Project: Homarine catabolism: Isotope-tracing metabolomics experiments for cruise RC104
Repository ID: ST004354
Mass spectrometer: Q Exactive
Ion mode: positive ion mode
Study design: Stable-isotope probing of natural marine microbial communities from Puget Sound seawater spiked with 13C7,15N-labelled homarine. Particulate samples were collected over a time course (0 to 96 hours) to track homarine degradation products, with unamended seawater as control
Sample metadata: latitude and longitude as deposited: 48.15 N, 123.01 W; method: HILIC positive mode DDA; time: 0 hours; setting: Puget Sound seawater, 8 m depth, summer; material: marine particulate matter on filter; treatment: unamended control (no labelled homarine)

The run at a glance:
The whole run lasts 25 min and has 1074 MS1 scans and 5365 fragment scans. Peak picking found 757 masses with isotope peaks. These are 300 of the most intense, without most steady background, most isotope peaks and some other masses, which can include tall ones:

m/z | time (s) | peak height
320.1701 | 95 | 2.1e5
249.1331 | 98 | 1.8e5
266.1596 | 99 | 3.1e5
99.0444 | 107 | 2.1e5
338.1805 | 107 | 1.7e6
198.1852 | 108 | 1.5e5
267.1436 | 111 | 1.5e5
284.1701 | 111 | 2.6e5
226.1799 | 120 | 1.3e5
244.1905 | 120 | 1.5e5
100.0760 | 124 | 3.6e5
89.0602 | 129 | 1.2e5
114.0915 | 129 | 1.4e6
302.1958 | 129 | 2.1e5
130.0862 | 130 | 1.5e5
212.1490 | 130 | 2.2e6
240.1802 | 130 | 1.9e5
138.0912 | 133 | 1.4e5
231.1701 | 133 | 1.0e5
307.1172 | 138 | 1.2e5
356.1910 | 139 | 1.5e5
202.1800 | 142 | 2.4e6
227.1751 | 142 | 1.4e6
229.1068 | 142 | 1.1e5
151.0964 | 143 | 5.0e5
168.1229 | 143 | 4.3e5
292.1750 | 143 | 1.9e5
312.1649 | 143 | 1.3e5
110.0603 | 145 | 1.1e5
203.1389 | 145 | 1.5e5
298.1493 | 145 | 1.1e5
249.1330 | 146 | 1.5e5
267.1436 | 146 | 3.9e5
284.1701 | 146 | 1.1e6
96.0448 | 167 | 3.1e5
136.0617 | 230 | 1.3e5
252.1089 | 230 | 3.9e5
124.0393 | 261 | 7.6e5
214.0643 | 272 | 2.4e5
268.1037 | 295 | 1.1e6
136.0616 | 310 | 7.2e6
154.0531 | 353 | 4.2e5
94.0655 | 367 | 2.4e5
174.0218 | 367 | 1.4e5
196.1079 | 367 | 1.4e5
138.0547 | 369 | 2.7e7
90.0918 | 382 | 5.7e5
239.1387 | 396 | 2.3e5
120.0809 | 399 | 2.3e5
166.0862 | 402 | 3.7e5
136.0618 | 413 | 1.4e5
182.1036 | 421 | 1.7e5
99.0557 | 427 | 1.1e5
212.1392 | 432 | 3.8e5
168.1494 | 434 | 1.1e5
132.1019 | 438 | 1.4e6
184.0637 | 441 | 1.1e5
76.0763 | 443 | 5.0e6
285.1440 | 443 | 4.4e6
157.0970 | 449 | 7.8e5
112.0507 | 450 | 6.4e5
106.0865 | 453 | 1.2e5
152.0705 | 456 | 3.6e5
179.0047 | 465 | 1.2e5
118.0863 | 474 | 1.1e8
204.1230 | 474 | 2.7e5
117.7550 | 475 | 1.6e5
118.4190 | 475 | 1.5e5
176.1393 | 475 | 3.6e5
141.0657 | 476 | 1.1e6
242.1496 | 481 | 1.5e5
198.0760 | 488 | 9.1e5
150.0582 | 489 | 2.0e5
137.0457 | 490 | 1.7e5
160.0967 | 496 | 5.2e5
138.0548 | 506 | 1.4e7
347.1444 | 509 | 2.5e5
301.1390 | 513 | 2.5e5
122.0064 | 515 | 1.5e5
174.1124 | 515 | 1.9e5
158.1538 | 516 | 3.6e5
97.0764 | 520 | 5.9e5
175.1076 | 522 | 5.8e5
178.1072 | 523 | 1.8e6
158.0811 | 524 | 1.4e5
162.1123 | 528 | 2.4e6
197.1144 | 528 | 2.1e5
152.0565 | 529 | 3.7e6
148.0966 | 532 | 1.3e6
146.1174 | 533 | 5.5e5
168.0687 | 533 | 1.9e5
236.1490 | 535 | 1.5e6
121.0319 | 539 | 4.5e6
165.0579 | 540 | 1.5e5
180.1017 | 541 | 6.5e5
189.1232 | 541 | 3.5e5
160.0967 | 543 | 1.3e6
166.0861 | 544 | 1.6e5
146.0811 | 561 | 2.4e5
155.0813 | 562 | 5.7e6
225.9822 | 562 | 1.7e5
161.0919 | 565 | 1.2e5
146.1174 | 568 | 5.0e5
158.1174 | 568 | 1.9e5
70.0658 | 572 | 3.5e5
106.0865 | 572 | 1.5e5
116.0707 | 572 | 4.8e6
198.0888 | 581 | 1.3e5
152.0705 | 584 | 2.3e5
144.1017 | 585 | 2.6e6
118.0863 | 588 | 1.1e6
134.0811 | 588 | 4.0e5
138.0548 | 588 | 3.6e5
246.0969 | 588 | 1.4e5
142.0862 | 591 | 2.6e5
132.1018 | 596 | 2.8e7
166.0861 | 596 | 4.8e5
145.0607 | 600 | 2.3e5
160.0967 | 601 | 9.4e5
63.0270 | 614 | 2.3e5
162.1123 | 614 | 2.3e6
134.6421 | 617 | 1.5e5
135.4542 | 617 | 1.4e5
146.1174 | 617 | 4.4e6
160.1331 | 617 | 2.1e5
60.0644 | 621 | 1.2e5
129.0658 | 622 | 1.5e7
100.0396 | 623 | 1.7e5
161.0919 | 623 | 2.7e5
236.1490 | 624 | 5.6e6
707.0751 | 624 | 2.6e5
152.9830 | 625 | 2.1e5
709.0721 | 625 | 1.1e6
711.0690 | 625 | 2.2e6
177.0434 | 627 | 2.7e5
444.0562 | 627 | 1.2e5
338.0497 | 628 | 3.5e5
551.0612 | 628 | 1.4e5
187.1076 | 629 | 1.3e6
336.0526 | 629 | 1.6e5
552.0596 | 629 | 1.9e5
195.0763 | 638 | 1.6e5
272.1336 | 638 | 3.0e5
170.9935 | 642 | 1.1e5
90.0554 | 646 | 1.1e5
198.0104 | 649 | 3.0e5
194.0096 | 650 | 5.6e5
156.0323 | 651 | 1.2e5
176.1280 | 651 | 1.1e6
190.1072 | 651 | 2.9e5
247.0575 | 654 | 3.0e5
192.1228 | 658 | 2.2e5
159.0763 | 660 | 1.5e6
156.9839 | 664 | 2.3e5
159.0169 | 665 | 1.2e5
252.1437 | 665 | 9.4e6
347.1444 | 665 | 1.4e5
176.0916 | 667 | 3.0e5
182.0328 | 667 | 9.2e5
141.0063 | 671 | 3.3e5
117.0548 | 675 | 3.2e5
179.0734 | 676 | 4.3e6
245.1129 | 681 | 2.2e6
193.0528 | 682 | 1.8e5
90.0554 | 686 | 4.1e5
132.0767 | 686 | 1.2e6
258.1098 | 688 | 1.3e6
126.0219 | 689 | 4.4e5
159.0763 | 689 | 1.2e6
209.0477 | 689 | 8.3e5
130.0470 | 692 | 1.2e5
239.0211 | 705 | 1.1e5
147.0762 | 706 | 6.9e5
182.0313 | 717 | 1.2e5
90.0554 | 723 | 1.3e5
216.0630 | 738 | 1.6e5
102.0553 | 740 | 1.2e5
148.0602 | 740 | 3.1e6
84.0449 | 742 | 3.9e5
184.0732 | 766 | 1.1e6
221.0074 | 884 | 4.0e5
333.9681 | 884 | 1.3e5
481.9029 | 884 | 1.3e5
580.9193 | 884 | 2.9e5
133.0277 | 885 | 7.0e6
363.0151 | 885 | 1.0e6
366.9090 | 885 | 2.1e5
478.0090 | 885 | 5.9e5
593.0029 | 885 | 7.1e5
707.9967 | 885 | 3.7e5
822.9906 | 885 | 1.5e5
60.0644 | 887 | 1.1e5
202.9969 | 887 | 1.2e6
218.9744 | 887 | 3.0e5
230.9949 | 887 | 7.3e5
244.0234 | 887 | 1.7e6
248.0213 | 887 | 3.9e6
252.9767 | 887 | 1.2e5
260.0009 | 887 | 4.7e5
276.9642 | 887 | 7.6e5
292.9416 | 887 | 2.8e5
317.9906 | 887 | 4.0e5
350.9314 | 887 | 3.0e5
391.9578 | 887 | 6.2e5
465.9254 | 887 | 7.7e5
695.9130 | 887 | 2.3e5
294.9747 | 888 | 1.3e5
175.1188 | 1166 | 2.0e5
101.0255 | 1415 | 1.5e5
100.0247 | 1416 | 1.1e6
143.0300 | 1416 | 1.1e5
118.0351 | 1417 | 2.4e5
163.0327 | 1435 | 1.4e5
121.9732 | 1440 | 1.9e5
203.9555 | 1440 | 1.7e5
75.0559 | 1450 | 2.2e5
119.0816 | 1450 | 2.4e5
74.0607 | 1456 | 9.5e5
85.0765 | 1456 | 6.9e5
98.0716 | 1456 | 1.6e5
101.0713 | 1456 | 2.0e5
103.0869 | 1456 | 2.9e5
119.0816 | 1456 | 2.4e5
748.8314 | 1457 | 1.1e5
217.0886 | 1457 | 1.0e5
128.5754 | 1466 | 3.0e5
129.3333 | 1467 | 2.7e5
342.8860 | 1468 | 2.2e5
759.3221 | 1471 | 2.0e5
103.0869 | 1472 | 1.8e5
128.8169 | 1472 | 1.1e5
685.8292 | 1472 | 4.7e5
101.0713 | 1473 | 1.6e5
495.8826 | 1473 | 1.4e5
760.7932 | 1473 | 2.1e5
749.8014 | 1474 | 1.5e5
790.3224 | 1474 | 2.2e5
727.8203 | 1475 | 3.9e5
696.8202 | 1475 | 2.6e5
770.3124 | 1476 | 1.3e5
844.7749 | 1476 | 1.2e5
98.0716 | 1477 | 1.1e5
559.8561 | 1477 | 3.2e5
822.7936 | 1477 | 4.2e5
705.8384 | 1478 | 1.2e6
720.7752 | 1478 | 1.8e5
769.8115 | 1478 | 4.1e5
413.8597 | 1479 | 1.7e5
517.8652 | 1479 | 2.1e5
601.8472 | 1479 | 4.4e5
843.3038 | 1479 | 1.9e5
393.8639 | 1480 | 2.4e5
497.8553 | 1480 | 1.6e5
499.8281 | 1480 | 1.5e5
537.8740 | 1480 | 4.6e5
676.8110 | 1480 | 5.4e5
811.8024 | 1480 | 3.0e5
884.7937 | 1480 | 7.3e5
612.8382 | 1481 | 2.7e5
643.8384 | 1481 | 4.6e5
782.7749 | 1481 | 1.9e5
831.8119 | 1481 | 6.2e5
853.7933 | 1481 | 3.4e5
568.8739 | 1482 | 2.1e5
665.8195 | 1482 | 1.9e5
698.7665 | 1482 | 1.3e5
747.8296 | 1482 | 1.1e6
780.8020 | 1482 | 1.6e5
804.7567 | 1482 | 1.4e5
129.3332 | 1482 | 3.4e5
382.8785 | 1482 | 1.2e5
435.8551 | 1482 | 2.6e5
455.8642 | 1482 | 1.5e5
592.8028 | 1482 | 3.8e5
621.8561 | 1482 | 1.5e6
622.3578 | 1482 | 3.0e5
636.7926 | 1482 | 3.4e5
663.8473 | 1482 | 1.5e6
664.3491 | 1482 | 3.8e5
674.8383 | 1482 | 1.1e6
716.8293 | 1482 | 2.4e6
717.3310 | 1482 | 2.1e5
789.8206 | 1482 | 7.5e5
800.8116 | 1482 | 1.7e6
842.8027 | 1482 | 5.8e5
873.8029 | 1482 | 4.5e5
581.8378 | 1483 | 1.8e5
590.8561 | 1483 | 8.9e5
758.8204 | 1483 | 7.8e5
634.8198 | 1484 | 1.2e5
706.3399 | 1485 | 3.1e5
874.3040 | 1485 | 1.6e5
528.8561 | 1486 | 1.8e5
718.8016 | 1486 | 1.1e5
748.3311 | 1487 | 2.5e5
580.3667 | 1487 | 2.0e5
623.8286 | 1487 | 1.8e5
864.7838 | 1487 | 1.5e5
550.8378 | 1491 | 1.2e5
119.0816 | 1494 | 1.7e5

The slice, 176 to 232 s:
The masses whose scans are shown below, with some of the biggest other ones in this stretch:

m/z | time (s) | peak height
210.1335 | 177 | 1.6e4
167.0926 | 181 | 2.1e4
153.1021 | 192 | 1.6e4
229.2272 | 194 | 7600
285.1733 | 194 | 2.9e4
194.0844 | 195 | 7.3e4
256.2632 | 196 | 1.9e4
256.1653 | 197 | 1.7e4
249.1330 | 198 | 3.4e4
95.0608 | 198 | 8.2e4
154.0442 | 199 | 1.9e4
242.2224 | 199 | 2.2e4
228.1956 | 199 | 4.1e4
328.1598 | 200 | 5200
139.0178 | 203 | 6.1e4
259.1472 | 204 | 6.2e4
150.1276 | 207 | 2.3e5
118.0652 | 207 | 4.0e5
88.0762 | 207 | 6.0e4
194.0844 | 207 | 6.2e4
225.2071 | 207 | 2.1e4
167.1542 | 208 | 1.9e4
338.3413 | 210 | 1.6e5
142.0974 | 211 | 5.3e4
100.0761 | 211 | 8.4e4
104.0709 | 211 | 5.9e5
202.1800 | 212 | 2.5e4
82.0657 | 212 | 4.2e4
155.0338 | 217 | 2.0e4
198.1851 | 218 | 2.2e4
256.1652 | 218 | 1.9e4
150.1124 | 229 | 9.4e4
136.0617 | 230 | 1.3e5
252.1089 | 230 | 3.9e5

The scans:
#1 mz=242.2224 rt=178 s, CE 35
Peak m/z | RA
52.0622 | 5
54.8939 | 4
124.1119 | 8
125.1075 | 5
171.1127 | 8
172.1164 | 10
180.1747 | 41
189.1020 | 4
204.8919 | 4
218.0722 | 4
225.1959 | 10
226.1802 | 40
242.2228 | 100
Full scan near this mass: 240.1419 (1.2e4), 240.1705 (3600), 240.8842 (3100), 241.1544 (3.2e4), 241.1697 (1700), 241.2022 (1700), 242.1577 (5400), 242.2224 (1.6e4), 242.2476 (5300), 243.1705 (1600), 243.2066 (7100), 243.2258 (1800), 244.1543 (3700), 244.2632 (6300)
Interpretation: Losses from the precursor: NH3 to 225.1959. Small ions: 125.1075 C7H13N2+, 124.1119 C8H14N+. No formula scored well. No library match.

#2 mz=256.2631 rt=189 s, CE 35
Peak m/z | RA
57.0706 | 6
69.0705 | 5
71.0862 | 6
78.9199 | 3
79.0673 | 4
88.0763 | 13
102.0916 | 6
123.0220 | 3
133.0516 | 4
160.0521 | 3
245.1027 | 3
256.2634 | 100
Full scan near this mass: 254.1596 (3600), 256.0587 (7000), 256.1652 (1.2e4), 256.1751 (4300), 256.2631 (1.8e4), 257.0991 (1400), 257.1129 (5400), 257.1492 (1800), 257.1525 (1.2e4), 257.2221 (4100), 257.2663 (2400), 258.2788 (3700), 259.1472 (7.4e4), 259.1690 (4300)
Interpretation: [M+H]+ of C16H33NO; a weak lead is 4-Dodecylmorpholine, CCCCCCCCCCCCN1CCOCC1 or something close to it. (p = 0.55) The spectrum may be mixed.
Peak formulas, by exact mass:
  57.0706 = C4H9+
  69.0705 = C5H9+
  71.0862 = C5H11+
  88.0763 = C4H10NO+
  102.0916 = C5H12NO+
  256.2634 = precursor
Structure candidates for C16H33NO [M+H]+, most likely first:
  4-Dodecylmorpholine, CCCCCCCCCCCCN1CCOCC1 28%
  Palmitamide, CCCCCCCCCCCCCCCC(N)=O 6%
  4-(9,9-dimethyldecyl)morpholine, CC(C)(C)CCCCCCCCN1CCOCC1 3%
  other 63%

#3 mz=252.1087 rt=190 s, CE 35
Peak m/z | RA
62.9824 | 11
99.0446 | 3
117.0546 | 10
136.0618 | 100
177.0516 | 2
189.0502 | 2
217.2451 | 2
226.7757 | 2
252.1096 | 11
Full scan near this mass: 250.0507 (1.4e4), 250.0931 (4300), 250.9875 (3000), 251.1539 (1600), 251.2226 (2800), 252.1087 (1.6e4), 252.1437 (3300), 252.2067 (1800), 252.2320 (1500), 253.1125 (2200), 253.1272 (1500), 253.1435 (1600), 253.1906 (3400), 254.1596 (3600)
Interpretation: Formula candidates: C10H14N5O3+, score 0.69. The first would be C10H13N5O3 as [M+H]+. Assuming C10H14N5O3+: fragment formulas: 136.0618 C5H6N5+, 117.0546 C5H9O3+. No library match.

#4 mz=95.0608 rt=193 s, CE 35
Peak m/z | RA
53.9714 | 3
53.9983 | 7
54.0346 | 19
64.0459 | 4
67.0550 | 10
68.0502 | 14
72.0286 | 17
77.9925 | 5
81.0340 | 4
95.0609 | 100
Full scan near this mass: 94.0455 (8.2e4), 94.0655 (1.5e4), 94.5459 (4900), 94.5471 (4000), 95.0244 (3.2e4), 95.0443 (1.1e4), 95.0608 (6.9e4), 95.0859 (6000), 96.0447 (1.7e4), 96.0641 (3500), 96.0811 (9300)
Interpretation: Losses from the precursor: HCN to 68.0502. Small ions: 68.0502 C4H6N+. No formula scored well. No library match.

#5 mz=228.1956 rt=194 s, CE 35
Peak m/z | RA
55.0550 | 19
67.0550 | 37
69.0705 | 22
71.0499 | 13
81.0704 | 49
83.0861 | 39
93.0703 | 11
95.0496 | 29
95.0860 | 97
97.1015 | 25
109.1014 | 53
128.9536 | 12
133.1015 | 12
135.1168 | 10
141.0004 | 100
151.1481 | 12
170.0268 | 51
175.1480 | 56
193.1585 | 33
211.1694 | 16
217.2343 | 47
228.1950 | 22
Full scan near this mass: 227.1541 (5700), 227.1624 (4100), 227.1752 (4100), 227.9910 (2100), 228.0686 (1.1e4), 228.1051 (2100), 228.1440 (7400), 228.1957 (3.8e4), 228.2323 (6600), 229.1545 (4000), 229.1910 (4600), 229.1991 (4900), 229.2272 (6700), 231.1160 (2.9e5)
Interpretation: Likely formula C13H25NO2 ([M+H]+, ion C13H26NO2+). (p = 0.73).
Peak formulas, by exact mass:
  55.0550 = C4H7+
  67.0550 = C5H7+
  69.0705 = C5H9+
  71.0499 = C4H7O+
  81.0704 = C6H9+
  83.0861 = C6H11+
  93.0703 = C7H9+
  95.0496 = C6H7O+
  95.0860 = C7H11+
  97.1015 = C7H13+
  109.1014 = C8H13+
  133.1015 = C10H13+
  135.1168 = C10H15+
  151.1481 = C11H19+
  175.1480 = C13H19+
  193.1585 = C13H21O+
  211.1694 = C13H23O2+
  228.1950 = precursor
Structure candidates for C13H25NO2 [M+H]+, most likely first:
  13-aminotridec-8-enoic acid, NCCCCC=CCCCCCCC(=O)O 33%
  other 67%

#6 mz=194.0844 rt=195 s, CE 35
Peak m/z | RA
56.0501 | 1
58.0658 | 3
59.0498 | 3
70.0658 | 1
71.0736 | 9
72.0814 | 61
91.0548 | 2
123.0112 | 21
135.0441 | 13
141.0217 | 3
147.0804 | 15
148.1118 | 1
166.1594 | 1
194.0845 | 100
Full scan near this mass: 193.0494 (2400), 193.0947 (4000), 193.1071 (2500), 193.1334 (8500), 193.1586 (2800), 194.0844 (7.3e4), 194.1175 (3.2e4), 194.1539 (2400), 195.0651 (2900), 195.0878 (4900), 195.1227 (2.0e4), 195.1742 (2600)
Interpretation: Best ion formula, uncertain: C7H16NO3S+. (p = 0.77).
Peak formulas, by exact mass:
  58.0658 = C3H8N+
  59.0498 = C3H7O+
  72.0814 = C4H10N+
  123.0112 = C3H7O3S+
  194.0845 = precursor

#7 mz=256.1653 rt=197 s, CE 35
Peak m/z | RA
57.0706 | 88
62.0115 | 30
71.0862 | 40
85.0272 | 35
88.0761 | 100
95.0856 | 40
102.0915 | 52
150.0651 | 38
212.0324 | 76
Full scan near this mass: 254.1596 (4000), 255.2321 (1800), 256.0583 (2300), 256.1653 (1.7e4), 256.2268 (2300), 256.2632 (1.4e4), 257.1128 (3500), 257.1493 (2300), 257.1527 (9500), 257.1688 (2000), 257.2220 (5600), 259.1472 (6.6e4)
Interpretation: Best ion formula, uncertain: C12H22N3O3+. (p = 0.87) The spectrum may be mixed.
Peak formulas, by exact mass:
  57.0706 = C4H9+
  71.0862 = C5H11+
  88.0761 = C4H10NO+
  95.0856 = C7H11+
  102.0915 = C5H12NO+

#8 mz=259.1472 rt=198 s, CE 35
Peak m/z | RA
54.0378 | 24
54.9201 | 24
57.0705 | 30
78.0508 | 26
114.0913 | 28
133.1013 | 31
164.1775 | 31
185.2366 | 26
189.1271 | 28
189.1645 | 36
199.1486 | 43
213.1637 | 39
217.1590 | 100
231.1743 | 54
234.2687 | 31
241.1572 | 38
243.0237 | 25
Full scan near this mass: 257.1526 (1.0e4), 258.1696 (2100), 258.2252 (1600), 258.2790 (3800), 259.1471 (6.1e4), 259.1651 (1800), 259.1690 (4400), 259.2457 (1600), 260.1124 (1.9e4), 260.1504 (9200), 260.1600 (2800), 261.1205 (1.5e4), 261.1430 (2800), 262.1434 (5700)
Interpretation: Small ions: 133.1013 C10H13+, 114.0913 C6H12NO+, 57.0705 C4H9+. No formula scored well. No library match.

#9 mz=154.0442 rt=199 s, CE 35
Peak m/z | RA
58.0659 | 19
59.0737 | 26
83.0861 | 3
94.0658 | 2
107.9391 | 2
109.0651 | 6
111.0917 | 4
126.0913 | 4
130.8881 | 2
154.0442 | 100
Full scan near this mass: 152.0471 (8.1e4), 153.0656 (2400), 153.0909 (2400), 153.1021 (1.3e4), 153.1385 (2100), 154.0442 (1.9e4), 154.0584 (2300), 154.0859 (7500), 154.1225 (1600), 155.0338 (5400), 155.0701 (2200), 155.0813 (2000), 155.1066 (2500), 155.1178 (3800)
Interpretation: Small ions: 109.0651 C7H9O+, 94.0658 C6H8N+. No formula scored well. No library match.

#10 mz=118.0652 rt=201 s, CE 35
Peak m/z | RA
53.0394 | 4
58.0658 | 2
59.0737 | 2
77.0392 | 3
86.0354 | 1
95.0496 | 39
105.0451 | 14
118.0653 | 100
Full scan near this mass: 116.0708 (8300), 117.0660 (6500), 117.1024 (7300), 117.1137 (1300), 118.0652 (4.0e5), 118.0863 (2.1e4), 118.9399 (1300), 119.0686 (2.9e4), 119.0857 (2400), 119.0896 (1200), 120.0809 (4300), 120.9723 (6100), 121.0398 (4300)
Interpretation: Best ion formula, uncertain: C8H8N+.

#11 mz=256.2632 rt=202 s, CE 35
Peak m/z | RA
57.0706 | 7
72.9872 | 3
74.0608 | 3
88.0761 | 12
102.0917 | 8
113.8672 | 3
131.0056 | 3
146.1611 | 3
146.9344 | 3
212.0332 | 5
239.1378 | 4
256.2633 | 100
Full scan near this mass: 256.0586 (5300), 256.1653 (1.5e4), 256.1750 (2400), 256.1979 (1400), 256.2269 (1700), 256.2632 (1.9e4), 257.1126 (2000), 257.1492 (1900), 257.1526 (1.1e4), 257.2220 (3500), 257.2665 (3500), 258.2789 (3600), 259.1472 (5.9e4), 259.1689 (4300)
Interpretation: [M+H]+ of C16H33NO; a weak lead is Palmitamide, CCCCCCCCCCCCCCCC(N)=O or something close to it. (p = 0.61) The spectrum may be mixed.
Peak formulas, by exact mass:
  57.0706 = C4H9+
  74.0608 = C3H8NO+
  88.0761 = C4H10NO+
  102.0917 = C5H12NO+
  256.2633 = precursor

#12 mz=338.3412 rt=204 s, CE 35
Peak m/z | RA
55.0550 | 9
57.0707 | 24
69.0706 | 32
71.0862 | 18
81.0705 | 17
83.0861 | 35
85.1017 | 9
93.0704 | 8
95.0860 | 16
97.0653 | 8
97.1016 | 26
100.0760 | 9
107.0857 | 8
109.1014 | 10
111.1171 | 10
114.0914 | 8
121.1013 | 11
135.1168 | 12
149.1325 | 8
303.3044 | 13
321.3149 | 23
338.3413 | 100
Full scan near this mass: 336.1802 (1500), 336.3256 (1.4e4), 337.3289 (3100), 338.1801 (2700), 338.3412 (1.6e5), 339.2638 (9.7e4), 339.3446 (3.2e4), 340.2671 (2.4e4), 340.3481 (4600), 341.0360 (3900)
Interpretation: Likely formula C22H43NO ([M+H]+, ion C22H44NO+). (p = 0.94). Likely class: Fatty Acyls.
Peak formulas, by exact mass:
  55.0550 = C4H7+
  57.0707 = C4H9+
  69.0706 = C5H9+
  71.0862 = C5H11+
  81.0705 = C6H9+
  83.0861 = C6H11+
  85.1017 = C6H13+
  93.0704 = C7H9+
  95.0860 = C7H11+
  97.0653 = C6H9O+
  97.1016 = C7H13+
  100.0760 = C5H10NO+
  107.0857 = C8H11+
  109.1014 = C8H13+
  111.1171 = C8H15+
  114.0914 = C6H12NO+
  121.1013 = C9H13+
  135.1168 = C10H15+
  149.1325 = C11H17+
  303.3044 = C22H39+
  338.3413 = precursor

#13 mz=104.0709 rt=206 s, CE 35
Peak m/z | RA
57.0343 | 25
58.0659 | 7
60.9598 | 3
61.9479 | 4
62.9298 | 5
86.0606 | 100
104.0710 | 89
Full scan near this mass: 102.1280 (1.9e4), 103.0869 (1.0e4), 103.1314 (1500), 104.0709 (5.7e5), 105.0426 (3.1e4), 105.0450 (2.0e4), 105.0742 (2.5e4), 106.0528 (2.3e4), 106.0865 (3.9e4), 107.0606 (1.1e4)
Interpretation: [M+H]+ of C4H9NO2, probably 3-aminoisobutanoic acid, CC(CN)C(=O)O. (p = 0.80).
Peak formulas, by exact mass:
  57.0343 = C3H5O+
  58.0659 = C3H8N+
  86.0606 = C4H8NO+
  104.0710 = precursor
Structure candidates for C4H9NO2 [M+H]+, most likely first:
  3-aminoisobutanoic acid, CC(CN)C(=O)O 80%
  other 20%

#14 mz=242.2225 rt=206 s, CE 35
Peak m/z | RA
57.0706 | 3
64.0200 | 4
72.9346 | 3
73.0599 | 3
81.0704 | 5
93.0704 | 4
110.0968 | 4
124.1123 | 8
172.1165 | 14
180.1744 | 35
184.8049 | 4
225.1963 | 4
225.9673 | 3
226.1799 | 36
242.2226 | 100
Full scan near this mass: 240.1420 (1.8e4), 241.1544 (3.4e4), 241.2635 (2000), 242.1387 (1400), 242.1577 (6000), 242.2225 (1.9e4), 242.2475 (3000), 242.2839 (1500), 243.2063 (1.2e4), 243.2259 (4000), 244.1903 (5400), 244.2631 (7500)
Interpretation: Losses from the precursor: NH3 to 225.1963. Small ions: 124.1123 C8H14N+, 110.0968 C7H12N+, 81.0704 C6H9+, 57.0706 C4H9+. No formula scored well. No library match.

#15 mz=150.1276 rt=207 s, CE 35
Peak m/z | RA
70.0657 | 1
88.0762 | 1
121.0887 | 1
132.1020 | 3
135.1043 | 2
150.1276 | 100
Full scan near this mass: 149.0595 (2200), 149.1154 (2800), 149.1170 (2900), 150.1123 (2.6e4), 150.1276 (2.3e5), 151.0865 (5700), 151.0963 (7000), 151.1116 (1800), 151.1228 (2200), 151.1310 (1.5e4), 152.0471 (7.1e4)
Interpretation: Ion formula C10H16N+; adduct and structure open.

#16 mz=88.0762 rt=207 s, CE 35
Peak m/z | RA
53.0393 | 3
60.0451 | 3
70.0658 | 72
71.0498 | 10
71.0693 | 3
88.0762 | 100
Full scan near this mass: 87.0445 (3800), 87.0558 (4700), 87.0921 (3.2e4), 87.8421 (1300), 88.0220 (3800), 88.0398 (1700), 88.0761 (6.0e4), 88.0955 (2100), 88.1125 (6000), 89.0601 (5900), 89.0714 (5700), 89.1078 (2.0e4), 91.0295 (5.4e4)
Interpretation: Likely formula C4H9NO ([M+H]+, ion C4H10NO+). (p = 0.86).
Peak formulas, by exact mass:
  70.0658 = C4H8N+
  71.0498 = C4H7O+
  88.0762 = precursor
Structure candidates for C4H9NO [M+H]+, most likely first:
  3-aminobut-3-en-2-ol, C=C(N)C(C)O 6%
  1-aminobut-3-en-1-ol, C=CCC(N)O 4%
  2-methylazetidin-2-ol, CC1(O)CCN1 4%
  other 86%

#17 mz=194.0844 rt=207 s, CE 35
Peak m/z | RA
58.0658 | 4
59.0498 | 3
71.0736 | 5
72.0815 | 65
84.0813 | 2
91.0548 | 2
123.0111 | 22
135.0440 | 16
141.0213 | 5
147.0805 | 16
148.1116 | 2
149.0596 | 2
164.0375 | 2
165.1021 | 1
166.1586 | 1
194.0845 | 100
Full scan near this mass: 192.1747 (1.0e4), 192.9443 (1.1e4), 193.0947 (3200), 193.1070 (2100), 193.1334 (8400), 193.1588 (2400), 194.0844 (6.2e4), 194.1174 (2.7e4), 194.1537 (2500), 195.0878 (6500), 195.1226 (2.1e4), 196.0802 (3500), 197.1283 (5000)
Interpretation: Best ion formula, uncertain: C7H16NO3S+. (p = 0.77).
Peak formulas, by exact mass:
  58.0658 = C3H8N+
  59.0498 = C3H7O+
  72.0815 = C4H10N+
  123.0111 = C3H7O3S+
  194.0845 = precursor

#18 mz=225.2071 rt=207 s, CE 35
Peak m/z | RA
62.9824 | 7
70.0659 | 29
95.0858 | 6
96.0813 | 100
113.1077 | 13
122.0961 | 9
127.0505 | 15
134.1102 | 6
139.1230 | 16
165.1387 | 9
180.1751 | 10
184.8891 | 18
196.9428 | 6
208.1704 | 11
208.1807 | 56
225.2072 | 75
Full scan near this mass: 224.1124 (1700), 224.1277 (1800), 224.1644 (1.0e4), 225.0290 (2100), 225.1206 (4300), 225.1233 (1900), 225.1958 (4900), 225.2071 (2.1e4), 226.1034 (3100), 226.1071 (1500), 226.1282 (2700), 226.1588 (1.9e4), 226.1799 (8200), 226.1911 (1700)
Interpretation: Likely formula C12H24N4 ([M+H]+, ion C12H25N4+). (p = 0.91).
Peak formulas, by exact mass:
  70.0659 = C4H8N+
  95.0858 = C7H11+
  96.0813 = C6H10N+
  113.1077 = C6H13N2+
  122.0961 = C8H12N+
  139.1230 = C8H15N2+
  165.1387 = C10H17N2+
  208.1807 = C12H22N3+
  225.2072 = precursor
Structure candidates for C12H24N4 [M+H]+, most likely first:
  CC1CC2NC(C)NC3NC(C)CC(N1)C23 14%
  5,12-dimethyl-1,4,8,11-tetrazacyclotetradeca-4,11-diene, CC1=NCCNCCC(C)=NCCNCC1 10%
  CC1CC2NC(C)CC3NC(C)CC(N1)N32 4%
  other 72%

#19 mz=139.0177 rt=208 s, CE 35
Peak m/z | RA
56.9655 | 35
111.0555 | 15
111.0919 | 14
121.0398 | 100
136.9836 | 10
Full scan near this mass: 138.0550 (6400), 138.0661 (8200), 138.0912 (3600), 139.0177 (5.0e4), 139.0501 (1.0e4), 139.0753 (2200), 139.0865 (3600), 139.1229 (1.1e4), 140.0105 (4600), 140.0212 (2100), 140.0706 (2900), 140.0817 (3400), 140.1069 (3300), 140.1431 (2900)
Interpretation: No formula scored well. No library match.

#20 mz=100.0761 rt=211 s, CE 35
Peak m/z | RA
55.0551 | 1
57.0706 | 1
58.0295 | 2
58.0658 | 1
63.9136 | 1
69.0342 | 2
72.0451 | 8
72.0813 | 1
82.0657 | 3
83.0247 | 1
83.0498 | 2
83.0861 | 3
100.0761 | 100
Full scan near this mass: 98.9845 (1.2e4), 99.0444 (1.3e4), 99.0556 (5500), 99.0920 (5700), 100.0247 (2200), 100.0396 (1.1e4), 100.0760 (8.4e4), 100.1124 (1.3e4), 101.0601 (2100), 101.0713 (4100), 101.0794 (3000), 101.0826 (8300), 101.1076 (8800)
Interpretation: Likely formula C5H9NO ([M+H]+, ion C5H10NO+). (p = 0.88).
Peak formulas, by exact mass:
  55.0551 = C4H7+
  57.0706 = C4H9+
  58.0295 = C2H4NO+
  58.0658 = C3H8N+
  69.0342 = C4H5O+
  72.0451 = C3H6NO+
  72.0813 = C4H10N+
  82.0657 = C5H8N+
  83.0498 = C5H7O+
  100.0761 = precursor
Structure candidates for C5H9NO [M+H]+, most likely first:
  Butyl isocyanate, CCCCN=C=O 17%
  4-ethylazetidin-2-one, CCC1CC(=O)N1 7%
  other 76%

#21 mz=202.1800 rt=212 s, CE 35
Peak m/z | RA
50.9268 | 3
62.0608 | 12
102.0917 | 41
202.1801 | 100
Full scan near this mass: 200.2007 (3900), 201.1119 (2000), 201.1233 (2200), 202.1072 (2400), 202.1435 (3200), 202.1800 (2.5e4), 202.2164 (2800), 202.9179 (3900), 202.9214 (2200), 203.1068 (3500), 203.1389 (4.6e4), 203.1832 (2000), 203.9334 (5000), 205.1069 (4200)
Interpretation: Ion formula C11H24NO2+; adduct and structure open. (p = 0.98).
Peak formulas, by exact mass:
  62.0608 = C2H8NO+
  102.0917 = C5H12NO+
  202.1801 = precursor
Structure candidates for C11H23NO2 [M+H]+, most likely first:
  4-Hydroxy-1-(2-hydroxyethyl)-2,2,6,6-tetramethylpiperidine, CC1(C)CC(O)CC(C)(C)N1CCO 47%
  other 53%

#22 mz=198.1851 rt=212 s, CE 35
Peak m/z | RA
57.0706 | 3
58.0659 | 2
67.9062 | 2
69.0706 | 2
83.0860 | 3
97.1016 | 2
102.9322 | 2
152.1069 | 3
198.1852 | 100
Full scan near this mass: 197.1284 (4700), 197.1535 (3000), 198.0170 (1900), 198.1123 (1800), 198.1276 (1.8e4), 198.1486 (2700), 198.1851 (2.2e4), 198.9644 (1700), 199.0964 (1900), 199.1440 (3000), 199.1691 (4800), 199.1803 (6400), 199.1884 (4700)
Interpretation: Ion formula C12H24NO+; adduct and structure open. (p = 0.96) The spectrum may be mixed.
Peak formulas, by exact mass:
  57.0706 = C4H9+
  58.0659 = C3H8N+
  69.0706 = C5H9+
  83.0860 = C6H11+
  97.1016 = C7H13+
  198.1852 = precursor
Structure candidates, most likely first:
  Azacyclotridecan-2-one, O=C1CCCCCCCCCCCN1 as [M+H]+ 5%
  2-hydroxydodecanamide, CCCCCCCCCCC(O)C(N)=O as [M+H-H2O]+ (in silico) 5%
  other 90%

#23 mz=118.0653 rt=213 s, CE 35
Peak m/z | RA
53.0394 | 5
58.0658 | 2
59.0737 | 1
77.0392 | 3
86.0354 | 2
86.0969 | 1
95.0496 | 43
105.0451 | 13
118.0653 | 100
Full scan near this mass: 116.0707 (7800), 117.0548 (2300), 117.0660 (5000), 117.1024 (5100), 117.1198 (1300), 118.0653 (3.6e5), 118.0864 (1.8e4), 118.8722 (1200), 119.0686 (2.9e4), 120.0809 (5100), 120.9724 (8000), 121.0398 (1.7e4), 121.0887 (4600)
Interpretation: Best ion formula, uncertain: C8H8N+.

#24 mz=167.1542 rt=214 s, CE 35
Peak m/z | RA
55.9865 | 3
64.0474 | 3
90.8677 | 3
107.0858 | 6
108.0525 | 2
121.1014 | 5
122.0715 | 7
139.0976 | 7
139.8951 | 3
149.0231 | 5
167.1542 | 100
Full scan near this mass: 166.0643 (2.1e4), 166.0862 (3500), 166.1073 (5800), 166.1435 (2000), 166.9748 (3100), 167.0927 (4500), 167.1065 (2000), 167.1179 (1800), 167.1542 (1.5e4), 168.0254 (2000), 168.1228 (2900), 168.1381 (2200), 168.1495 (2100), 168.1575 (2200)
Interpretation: Best ion formula, uncertain: C10H19N2+. A better scan would help confirm this.

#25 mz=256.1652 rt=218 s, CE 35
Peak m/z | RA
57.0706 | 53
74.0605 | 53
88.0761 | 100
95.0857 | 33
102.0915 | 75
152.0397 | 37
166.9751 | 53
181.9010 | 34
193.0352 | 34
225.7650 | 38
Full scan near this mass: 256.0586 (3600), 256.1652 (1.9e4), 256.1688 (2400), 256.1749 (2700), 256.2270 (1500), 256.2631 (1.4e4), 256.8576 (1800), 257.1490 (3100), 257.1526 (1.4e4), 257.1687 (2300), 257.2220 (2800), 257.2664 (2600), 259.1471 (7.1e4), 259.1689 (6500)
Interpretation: Ion formula C12H22N3O3+; adduct and structure open. Another ion of the same compound would help confirm this. (p = 0.96).
Peak formulas, by exact mass:
  57.0706 = C4H9+
  74.0605 = C3H8NO+
  88.0761 = C4H10NO+
  95.0857 = C7H11+
  102.0915 = C5H12NO+

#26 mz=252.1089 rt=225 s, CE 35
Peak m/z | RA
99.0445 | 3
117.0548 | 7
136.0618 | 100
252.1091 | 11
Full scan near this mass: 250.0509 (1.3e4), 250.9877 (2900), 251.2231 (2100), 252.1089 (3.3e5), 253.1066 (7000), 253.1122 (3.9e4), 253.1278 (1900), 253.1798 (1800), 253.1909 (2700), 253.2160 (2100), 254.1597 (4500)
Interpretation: Level 2: Deoxyadenosine | C10H13N5O3 | [M+H]+ | Nc1ncnc2c1ncn2C1CC(O)C(CO)O1. (Nucleosides, nucleotides, and analogues / Purine nucleosides).
Peak formulas, by exact mass:
  99.0445 = C5H7O2+
  117.0548 = C5H9O3+ (piece *C1CC(O)C(CO)O1)
  136.0618 = C5H6N5+ protonated adenine
  252.1091 = precursor

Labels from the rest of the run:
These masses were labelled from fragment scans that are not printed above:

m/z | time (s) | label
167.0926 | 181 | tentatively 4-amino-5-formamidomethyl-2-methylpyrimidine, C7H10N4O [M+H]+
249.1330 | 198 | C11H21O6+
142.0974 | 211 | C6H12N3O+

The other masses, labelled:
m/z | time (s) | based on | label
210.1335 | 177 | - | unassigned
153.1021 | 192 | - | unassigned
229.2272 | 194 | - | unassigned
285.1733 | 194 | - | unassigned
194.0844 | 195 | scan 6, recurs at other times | tentatively C7H16NO3S+ (perhaps background, or a peak's tail)
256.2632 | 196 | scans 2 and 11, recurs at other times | tentatively 4-Dodecylmorpholine or an isomer, C16H33NO [M+H]+ (the spectrum may be mixed), usually a lab contaminant (perhaps background, or a peak's tail)
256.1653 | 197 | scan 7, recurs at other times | tentatively C12H22N3O3+ (the spectrum may be mixed) (perhaps background, or a peak's tail)
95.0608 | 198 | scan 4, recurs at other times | unassigned (perhaps background, or a peak's tail)
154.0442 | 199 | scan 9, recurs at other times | unassigned (perhaps background, or a peak's tail)
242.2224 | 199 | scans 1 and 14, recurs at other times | unassigned (perhaps background, or a peak's tail)
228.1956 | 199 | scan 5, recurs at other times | probably C13H25NO2 [M+H]+ (perhaps background, or a peak's tail)
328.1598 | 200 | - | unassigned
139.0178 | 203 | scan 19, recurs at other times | unassigned (perhaps background, or a peak's tail)
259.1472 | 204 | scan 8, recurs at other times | unassigned (perhaps background, or a peak's tail)
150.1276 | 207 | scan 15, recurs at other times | probably C10H16N+ (perhaps background, or a peak's tail)
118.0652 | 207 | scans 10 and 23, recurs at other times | tentatively C8H8N+ (perhaps background, or a peak's tail)
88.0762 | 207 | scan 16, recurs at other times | probably C4H9NO [M+H]+ (perhaps background, or a peak's tail)
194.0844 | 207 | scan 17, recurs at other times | tentatively C7H16NO3S+ (perhaps background, or a peak's tail)
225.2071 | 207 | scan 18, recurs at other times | probably C12H24N4 [M+H]+ (perhaps background, or a peak's tail)
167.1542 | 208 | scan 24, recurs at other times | tentatively C10H19N2+ (perhaps background, or a peak's tail)
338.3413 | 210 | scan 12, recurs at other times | probably C22H43NO [M+H]+ (perhaps background, or a peak's tail)
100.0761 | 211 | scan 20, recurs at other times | probably C5H9NO [M+H]+ (perhaps background, or a peak's tail)
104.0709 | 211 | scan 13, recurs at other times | likely 3-aminoisobutanoic acid, C4H9NO2 [M+H]+ (perhaps background, or a peak's tail)
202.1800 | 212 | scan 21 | C11H24NO2+
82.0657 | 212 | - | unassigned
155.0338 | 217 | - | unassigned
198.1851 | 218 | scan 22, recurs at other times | C12H24NO+ (the spectrum may be mixed) (perhaps background, or a peak's tail)
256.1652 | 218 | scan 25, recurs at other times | probably C12H22N3O3+ (perhaps background, or a peak's tail)
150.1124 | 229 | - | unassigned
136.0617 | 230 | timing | probably an in-source fragment of the molecule that gives 252.1089 (putatively Deoxyadenosine)
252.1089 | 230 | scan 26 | putatively Deoxyadenosine, C10H13N5O3 [M+H]+

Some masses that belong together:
- At 230 s, 2 masses probably come from one molecule, putatively Deoxyadenosine (C10H13N5O3): 252.1089 [M+H]+ and 136.0617 fragment.